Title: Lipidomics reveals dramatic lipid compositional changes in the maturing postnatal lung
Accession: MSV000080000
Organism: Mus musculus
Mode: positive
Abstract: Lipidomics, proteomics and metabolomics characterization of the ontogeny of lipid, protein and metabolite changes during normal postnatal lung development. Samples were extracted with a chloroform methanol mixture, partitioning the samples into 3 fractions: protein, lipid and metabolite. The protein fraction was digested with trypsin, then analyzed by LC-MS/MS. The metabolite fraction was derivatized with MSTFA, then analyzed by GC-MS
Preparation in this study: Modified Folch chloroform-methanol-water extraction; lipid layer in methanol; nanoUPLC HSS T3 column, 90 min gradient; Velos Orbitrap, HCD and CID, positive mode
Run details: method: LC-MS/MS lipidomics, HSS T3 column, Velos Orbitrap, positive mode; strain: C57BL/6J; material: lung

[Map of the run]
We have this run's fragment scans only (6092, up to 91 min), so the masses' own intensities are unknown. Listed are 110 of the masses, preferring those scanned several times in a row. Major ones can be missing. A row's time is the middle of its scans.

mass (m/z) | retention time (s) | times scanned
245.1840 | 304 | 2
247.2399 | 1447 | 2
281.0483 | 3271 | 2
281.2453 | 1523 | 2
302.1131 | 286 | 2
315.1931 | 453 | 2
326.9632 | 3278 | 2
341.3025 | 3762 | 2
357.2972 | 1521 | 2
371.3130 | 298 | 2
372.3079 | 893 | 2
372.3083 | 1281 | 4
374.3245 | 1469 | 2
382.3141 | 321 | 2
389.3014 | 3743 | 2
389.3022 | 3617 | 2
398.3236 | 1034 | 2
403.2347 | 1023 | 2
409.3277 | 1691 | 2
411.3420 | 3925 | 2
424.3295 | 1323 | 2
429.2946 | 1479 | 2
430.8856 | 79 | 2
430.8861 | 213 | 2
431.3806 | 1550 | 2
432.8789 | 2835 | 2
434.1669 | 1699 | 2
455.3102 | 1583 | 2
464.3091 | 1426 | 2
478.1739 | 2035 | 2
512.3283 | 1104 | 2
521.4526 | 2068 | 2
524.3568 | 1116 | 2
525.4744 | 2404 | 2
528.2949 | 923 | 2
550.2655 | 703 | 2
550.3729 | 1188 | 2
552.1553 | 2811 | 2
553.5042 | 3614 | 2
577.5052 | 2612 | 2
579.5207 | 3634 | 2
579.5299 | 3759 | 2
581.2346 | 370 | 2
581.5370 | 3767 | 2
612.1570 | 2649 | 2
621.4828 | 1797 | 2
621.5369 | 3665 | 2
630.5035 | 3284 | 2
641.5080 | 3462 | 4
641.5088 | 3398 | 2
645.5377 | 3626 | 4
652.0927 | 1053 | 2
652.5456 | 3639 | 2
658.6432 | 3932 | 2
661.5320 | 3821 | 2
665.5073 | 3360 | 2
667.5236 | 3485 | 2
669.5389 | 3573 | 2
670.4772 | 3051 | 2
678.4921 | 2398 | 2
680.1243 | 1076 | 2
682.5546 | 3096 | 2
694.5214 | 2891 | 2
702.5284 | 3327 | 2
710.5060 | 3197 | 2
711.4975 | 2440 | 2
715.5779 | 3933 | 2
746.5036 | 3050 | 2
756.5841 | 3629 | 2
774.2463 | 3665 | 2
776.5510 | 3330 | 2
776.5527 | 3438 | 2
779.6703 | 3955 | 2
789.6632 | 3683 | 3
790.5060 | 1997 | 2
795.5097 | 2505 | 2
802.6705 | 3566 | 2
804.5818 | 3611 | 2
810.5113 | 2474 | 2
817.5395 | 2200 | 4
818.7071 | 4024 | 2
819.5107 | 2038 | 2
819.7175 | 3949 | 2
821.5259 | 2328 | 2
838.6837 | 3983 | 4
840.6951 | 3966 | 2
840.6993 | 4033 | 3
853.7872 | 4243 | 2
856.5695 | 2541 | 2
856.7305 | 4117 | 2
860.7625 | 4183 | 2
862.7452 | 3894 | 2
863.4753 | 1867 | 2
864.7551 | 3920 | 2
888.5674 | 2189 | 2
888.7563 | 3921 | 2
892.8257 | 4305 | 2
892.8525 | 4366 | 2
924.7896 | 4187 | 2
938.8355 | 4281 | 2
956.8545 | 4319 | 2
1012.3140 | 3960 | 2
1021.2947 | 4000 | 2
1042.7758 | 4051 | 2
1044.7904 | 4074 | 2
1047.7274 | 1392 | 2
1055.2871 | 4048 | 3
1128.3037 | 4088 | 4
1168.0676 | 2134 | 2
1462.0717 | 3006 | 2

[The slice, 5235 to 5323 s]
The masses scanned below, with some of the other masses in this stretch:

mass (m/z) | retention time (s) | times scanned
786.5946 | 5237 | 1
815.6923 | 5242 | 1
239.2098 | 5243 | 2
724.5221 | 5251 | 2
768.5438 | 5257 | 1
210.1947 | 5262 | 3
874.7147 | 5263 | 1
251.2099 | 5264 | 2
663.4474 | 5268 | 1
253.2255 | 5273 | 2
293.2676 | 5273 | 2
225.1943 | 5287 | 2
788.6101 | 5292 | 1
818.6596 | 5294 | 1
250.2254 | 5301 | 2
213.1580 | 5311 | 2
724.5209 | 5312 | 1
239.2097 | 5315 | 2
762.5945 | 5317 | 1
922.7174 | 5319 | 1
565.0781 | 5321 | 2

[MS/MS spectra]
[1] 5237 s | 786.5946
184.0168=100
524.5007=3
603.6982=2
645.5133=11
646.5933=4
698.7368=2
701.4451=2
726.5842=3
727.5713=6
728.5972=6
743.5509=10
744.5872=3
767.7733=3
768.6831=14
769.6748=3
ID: Tentative composition C44H85NO8P+.

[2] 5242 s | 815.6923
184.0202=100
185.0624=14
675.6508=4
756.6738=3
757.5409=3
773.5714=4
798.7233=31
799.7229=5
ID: Tentative composition C47H96N2O6P+. This ion alone may not settle the call.

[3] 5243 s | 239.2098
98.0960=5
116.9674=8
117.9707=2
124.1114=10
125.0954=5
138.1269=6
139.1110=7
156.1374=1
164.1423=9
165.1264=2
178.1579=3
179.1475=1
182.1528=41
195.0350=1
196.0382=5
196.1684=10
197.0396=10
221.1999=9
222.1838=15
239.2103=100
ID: Ion C14H27N2O+, likely [M+H]+ of C14H26N2O; structure open. (p = 0.72).
Peak formulas, by exact mass:
- 239.2103: C14H27N2O+ precursor
- 222.1838: C14H24NO+ loss of NH3
- 221.1999: C14H25N2+ loss of H2O
- 196.1684: C12H22NO+ loss of C2H5N
- 182.1528: C11H20NO+ loss of C3H7N
- 178.1579: C12H20N+ loss of C2H7NO
- 164.1423: C11H18N+ loss of C3H9NO
- 139.1110: C9H15O+
- 138.1269: C9H16N+
- 125.0954: C8H13O+
- 124.1114: C8H14N+
- 98.0960: C6H12N+

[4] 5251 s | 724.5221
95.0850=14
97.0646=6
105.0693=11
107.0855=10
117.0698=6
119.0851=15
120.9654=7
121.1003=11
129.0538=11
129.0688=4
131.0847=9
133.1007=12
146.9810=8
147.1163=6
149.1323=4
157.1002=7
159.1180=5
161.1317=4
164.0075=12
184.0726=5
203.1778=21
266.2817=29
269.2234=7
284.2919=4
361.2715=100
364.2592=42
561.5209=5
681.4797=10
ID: Composition C41H75NO7P+; not identified further. (p = 1.00). Class: Glycerophospholipids.
Peak formulas, by exact mass:
- 681.4797: C39H70O7P+ loss of C2H5N
- 561.5209: C37H69O3+
- 364.2592: C18H39NO4P+
- 361.2715: C23H37O3+
- 284.2919: C18H38NO+
- 266.2817: C18H36N+
- 203.1778: C15H23+
- 184.0726: C5H15NO4P+
- 161.1317: C12H17+
- 157.1002: C12H13+
- 149.1323: C11H17+
- 147.1163: C11H15+
- 133.1007: C10H13+
- 131.0847: C10H11+
- 129.0688: C10H9+
- 129.0538: C6H9O3+
- 121.1003: C9H13+
- 119.0851: C9H11+
- 117.0698: C9H9+
- 107.0855: C8H11+
- 105.0693: C8H9+
- 97.0646: C6H9O+
- 95.0850: C7H11+

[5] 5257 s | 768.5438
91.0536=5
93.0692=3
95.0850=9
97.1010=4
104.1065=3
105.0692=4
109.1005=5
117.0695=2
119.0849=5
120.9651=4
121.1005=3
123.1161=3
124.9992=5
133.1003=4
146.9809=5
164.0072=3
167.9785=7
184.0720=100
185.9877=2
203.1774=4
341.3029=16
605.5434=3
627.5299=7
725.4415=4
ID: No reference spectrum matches. No confident formula. Low-mass fragments fit 119.0849 C9H11+, 95.0850 C7H11+.

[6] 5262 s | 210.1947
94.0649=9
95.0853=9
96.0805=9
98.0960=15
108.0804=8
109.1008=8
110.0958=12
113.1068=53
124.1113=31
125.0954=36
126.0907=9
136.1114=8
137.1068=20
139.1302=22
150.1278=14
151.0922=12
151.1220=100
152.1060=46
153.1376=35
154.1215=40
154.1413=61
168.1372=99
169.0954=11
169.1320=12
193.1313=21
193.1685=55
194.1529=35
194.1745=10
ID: Composition C12H24N3+; not identified further. This scan alone may not settle the call.

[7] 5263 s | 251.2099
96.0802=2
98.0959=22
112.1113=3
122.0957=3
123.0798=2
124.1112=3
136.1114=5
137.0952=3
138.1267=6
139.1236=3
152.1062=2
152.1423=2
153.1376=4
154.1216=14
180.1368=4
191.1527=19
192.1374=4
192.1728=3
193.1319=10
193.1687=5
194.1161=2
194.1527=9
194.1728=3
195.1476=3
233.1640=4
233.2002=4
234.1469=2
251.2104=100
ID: Ion C15H27N2O+; neutral C15H26N2O, RDBE 4; structure open.
Peak formulas, by exact mass:
- 251.2104: C15H27N2O+ precursor
- 233.2002: C15H25N2+ loss of H2O
- 195.1476: C11H19N2O+ loss of C4H8
- 194.1527: C12H20NO+ loss of C3H7N
- 193.1687: C12H21N2+ loss of C3H6O
- 193.1319: C11H17N2O+ loss of C4H10
- 192.1728: C13H22N+ loss of C2H5NO
- 192.1374: C12H18NO+ loss of C3H9N
- 191.1527: C12H19N2+ loss of C3H8O
- 180.1368: C11H18NO+ loss of C4H9N
- 154.1216: C9H16NO+ loss of C6H11N
- 153.1376: C9H17N2+ loss of C6H10O
- 152.1423: C10H18N+ loss of C5H9NO
- 152.1062: C9H14NO+ loss of C6H13N
- 138.1267: C9H16N+
- 137.0952: C9H13O+
- 136.1114: C9H14N+
- 124.1112: C8H14N+
- 123.0798: C8H11O+
- 122.0957: C8H12N+
- 112.1113: C7H14N+
- 98.0959: C6H12N+
- 96.0802: C6H10N+

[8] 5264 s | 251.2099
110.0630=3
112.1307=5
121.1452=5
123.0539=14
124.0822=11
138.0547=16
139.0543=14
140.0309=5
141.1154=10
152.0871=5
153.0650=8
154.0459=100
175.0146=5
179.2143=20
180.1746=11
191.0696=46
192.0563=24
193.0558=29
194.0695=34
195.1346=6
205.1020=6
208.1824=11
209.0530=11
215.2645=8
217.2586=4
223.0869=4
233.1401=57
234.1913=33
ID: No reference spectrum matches. No confident formula.

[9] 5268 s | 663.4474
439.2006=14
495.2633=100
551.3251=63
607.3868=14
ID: [M+H]+ of C42H63O4P; probably Tris(2,4-di-tert-butylphenyl)phosphate, CC(C)(C)c1ccc(OP(=O)(Oc2ccc(C(C)(C)C)cc2C(C)(C)C)Oc2ccc(C(C)(C)C)cc2C(C)(C)C)c(C(C)(C)C)c1 or a near isomer. (p = 0.75). Class: Organic phosphoric acids and derivatives.
Peak formulas, by exact mass:
- 607.3868: C38H56O4P+ loss of C4H8
- 551.3251: C34H48O4P+
- 495.2633: C30H40O4P+
- 439.2006: C26H32O4P+
Candidates for C42H63O4P [M+H]+, with the chance of each:
- Tris(2,4-di-tert-butylphenyl)phosphate, CC(C)(C)c1ccc(OP(=O)(Oc2ccc(C(C)(C)C)cc2C(C)(C)C)Oc2ccc(C(C)(C)C)cc2C(C)(C)C)c(C(C)(C)C)c1: 40%
- tris(3,5-ditert-butylphenyl) phosphate, CC(C)(C)c1cc(OP(=O)(Oc2cc(C(C)(C)C)cc(C(C)(C)C)c2)Oc2cc(C(C)(C)C)cc(C(C)(C)C)c2)cc(C(C)(C)C)c1: 4%
- other: 56%

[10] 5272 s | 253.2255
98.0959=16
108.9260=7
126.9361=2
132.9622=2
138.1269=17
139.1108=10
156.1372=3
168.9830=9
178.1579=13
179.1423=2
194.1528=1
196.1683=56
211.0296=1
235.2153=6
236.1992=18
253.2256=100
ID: Composition C15H29N2O+; not identified further. (p = 0.99).
Peak formulas, by exact mass:
- 253.2256: C15H29N2O+ precursor
- 236.1992: C15H26NO+ loss of NH3
- 235.2153: C15H27N2+ loss of H2O
- 196.1683: C12H22NO+ loss of C3H7N
- 178.1579: C12H20N+ loss of C3H9NO
- 156.1372: C9H18NO+ loss of C6H11N
- 139.1108: C9H15O+
- 138.1269: C9H16N+
- 98.0959: C6H12N+

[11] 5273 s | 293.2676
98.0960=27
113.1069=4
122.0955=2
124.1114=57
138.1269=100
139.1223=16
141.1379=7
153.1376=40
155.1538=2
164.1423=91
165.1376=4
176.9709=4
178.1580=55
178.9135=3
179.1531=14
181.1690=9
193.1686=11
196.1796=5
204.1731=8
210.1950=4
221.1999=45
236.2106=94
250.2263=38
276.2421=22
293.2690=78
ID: Ion C17H33N4+, likely [M+H]+ of C17H32N4; structure open. (p = 0.95).
Peak formulas, by exact mass:
- 293.2690: C17H33N4+ precursor
- 276.2421: C17H30N3+ loss of NH3
- 250.2263: C15H28N3+ loss of C2H5N
- 236.2106: C14H26N3+ loss of C3H7N
- 221.1999: C14H25N2+ loss of C3H8N2
- 204.1731: C14H22N+ loss of C3H11N3
- 196.1796: C11H22N3+ loss of C6H11N
- 193.1686: C12H21N2+
- 181.1690: C11H21N2+
- 179.1531: C11H19N2+
- 178.1580: C12H20N+
- 164.1423: C11H18N+
- 153.1376: C9H17N2+
- 141.1379: C8H17N2+
- 139.1223: C8H15N2+
- 138.1269: C9H16N+
- 124.1114: C8H14N+
- 113.1069: C6H13N2+
- 98.0960: C6H12N+

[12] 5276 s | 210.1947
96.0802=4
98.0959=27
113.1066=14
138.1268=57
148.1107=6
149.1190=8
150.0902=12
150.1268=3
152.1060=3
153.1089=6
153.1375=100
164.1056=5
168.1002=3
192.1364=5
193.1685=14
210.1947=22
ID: Ion C12H24N3+, likely [M+H]+ of C12H23N3; structure open. (p = 0.85).
Peak formulas, by exact mass:
- 210.1947: C12H24N3+ precursor
- 193.1685: C12H21N2+ loss of NH3
- 153.1375: C9H17N2+ loss of C3H7N
- 138.1268: C9H16N+ loss of C3H8N2
- 113.1066: C6H13N2+ loss of C6H11N
- 98.0959: C6H12N+
- 96.0802: C6H10N+

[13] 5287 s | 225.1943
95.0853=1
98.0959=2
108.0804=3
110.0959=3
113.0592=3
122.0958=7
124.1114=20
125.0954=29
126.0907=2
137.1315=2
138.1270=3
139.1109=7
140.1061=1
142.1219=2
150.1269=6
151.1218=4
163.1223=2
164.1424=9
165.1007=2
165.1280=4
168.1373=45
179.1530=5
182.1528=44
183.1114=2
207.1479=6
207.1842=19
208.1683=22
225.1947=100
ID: Ion C13H25N2O+, likely [M+H]+ of C13H24N2O; structure open. (p = 0.79).
Peak formulas, by exact mass:
- 225.1947: C13H25N2O+ precursor
- 208.1683: C13H22NO+ loss of NH3
- 207.1842: C13H23N2+ loss of H2O
- 182.1528: C11H20NO+ loss of C2H5N
- 179.1530: C11H19N2+ loss of C2H6O
- 168.1373: C10H18NO+ loss of C3H7N
- 164.1424: C11H18N+ loss of C2H7NO
- 151.1218: C9H15N2+ loss of C4H10O
- 150.1269: C10H16N+ loss of C3H9NO
- 139.1109: C9H15O+ loss of C4H10N2
- 138.1270: C9H16N+ loss of C4H9NO
- 125.0954: C8H13O+
- 124.1114: C8H14N+
- 122.0958: C8H12N+
- 110.0959: C7H12N+
- 108.0804: C7H10N+
- 98.0959: C6H12N+

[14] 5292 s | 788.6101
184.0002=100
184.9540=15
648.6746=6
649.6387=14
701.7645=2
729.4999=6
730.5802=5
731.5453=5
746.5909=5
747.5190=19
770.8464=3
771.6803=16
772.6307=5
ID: Tentative composition C44H87NO8P+. (p = 0.64). Class: Glycerophospholipids.
Peak formulas, by exact mass:
- 184.0002: C3H7NO6P+

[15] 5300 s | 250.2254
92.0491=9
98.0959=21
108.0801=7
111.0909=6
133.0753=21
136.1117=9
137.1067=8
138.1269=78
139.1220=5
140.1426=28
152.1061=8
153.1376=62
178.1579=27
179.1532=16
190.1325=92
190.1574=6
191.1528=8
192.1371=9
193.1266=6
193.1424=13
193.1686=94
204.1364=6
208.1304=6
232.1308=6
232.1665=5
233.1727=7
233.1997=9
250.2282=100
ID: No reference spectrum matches. No confident formula. Low-mass fragments fit 153.1376 C9H17N2+, 140.1426 C9H18N+, 139.1220 C8H15N2+, 138.1269 C9H16N+, 137.1067 C8H13N2+, 111.0909 C6H11N2+, 108.0801 C7H10N+, 98.0959 C6H12N+.

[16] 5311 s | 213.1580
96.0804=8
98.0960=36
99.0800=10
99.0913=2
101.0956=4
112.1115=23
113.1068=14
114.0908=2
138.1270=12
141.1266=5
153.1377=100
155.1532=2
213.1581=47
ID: Composition C11H21N2O2+; not identified further. (p = 0.99).
Peak formulas, by exact mass:
- 213.1581: C11H21N2O2+ precursor
- 153.1377: C9H17N2+ loss of C2H4O2
- 141.1266: C9H17O+ loss of C2H4N2O
- 138.1270: C9H16N+ loss of C2H5NO2
- 113.1068: C6H13N2+
- 112.1115: C7H14N+
- 101.0956: C6H13O+
- 99.0800: C6H11O+
- 98.0960: C6H12N+
- 96.0804: C6H10N+

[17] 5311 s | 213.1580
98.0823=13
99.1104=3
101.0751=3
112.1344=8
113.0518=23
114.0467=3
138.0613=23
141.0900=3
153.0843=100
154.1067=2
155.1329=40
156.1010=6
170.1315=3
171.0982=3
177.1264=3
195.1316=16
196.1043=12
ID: Tentative composition C11H21N2O2+. Some main peaks are unassigned, so the spectrum may be mixed.

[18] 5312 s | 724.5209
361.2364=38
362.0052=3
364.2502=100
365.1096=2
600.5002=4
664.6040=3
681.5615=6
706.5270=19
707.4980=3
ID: Composition C41H75NO7P+; not identified further. (p = 0.98). Class: Glycerophospholipids. This scan alone may not settle the call.
Peak formulas, by exact mass:
- 361.2364: C22H33O4+

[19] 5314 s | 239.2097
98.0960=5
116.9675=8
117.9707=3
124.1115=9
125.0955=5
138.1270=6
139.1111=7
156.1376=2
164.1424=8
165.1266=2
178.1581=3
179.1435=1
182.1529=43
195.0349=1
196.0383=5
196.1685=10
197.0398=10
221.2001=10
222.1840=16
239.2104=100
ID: Ion C14H27N2O+, likely [M+H]+ of C14H26N2O; structure open. (p = 0.72).
Peak formulas, by exact mass:
- 239.2104: C14H27N2O+ precursor
- 222.1840: C14H24NO+ loss of NH3
- 221.2001: C14H25N2+ loss of H2O
- 196.1685: C12H22NO+ loss of C2H5N
- 182.1529: C11H20NO+ loss of C3H7N
- 178.1581: C12H20N+ loss of C2H7NO
- 164.1424: C11H18N+ loss of C3H9NO
- 139.1111: C9H15O+
- 138.1270: C9H16N+
- 125.0955: C8H13O+
- 124.1115: C8H14N+
- 98.0960: C6H12N+

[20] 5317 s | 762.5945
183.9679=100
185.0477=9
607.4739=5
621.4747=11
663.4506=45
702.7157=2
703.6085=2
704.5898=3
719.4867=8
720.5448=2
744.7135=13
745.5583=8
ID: Tentative composition C42H85NO8P+. Some main peaks are unassigned, so the spectrum may be mixed.

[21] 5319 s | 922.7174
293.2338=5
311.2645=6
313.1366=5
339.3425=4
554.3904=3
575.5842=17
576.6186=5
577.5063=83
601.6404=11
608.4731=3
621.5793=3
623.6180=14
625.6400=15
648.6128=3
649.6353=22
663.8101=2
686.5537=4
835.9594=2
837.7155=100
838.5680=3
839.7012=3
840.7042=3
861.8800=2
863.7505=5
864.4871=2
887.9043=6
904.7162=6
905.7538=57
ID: Tentative composition C54H101NO8P+. (p = 0.53)

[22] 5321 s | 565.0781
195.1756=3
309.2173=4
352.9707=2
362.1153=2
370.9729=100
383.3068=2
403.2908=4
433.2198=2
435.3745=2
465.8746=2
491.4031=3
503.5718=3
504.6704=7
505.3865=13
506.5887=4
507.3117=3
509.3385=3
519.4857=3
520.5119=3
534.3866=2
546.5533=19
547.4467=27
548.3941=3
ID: [M+H]+ of C16H26N2O16P2; a weak lead is dTDP-D-glucose, Cc1cn(C2CC(O)C(COP(=O)(O)OP(=O)(O)OC3OC(CO)C(O)C(O)C3O)O2)c(=O)[nH]c1=O or something close to it. (p = 0.56)

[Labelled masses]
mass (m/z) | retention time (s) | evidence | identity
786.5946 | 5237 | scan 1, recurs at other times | tentatively C44H85NO8P+ (perhaps background, or a peak's tail)
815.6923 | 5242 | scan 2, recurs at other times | tentatively C47H96N2O6P+ (perhaps background, or a peak's tail)
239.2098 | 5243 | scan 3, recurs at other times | probably C14H26N2O [M+H]+ (perhaps background, or a peak's tail)
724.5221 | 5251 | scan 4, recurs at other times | C41H75NO7P+ (perhaps background, or a peak's tail)
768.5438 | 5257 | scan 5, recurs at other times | unknown (perhaps background, or a peak's tail)
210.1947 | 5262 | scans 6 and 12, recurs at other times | probably C12H23N3 [M+H]+ (perhaps background, or a peak's tail)
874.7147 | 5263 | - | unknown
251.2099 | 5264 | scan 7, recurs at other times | C15H27N2O+ (perhaps background, or a peak's tail)
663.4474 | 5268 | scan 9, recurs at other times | likely Tris(2,4-di-tert-butylphenyl)phosphate or an isomer, C42H63O4P [M+H]+, usually a lab contaminant (perhaps background, or a peak's tail)
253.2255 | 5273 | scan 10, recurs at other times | C15H29N2O+ (perhaps background, or a peak's tail)
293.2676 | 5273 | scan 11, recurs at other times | probably C17H32N4 [M+H]+ (perhaps background, or a peak's tail)
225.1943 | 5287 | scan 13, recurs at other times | probably C13H24N2O [M+H]+ (perhaps background, or a peak's tail)
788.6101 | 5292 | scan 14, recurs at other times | tentatively C44H87NO8P+ (perhaps background, or a peak's tail)
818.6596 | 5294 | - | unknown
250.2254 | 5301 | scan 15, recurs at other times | unknown (perhaps background, or a peak's tail)
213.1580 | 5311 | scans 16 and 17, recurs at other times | C11H21N2O2+ (perhaps background, or a peak's tail)
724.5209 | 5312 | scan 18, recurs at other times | probably C41H75NO7P+ (perhaps background, or a peak's tail)
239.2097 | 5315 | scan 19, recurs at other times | probably C14H26N2O [M+H]+ (perhaps background, or a peak's tail)
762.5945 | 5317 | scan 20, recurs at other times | tentatively C42H85NO8P+ (the spectrum may be mixed) (perhaps background, or a peak's tail)
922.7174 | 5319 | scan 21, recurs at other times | tentatively C54H101NO8P+ (perhaps background, or a peak's tail)
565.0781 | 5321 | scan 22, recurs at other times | tentatively dTDP-D-glucose or an isomer, C16H26N2O16P2 [M+H]+ (perhaps background, or a peak's tail)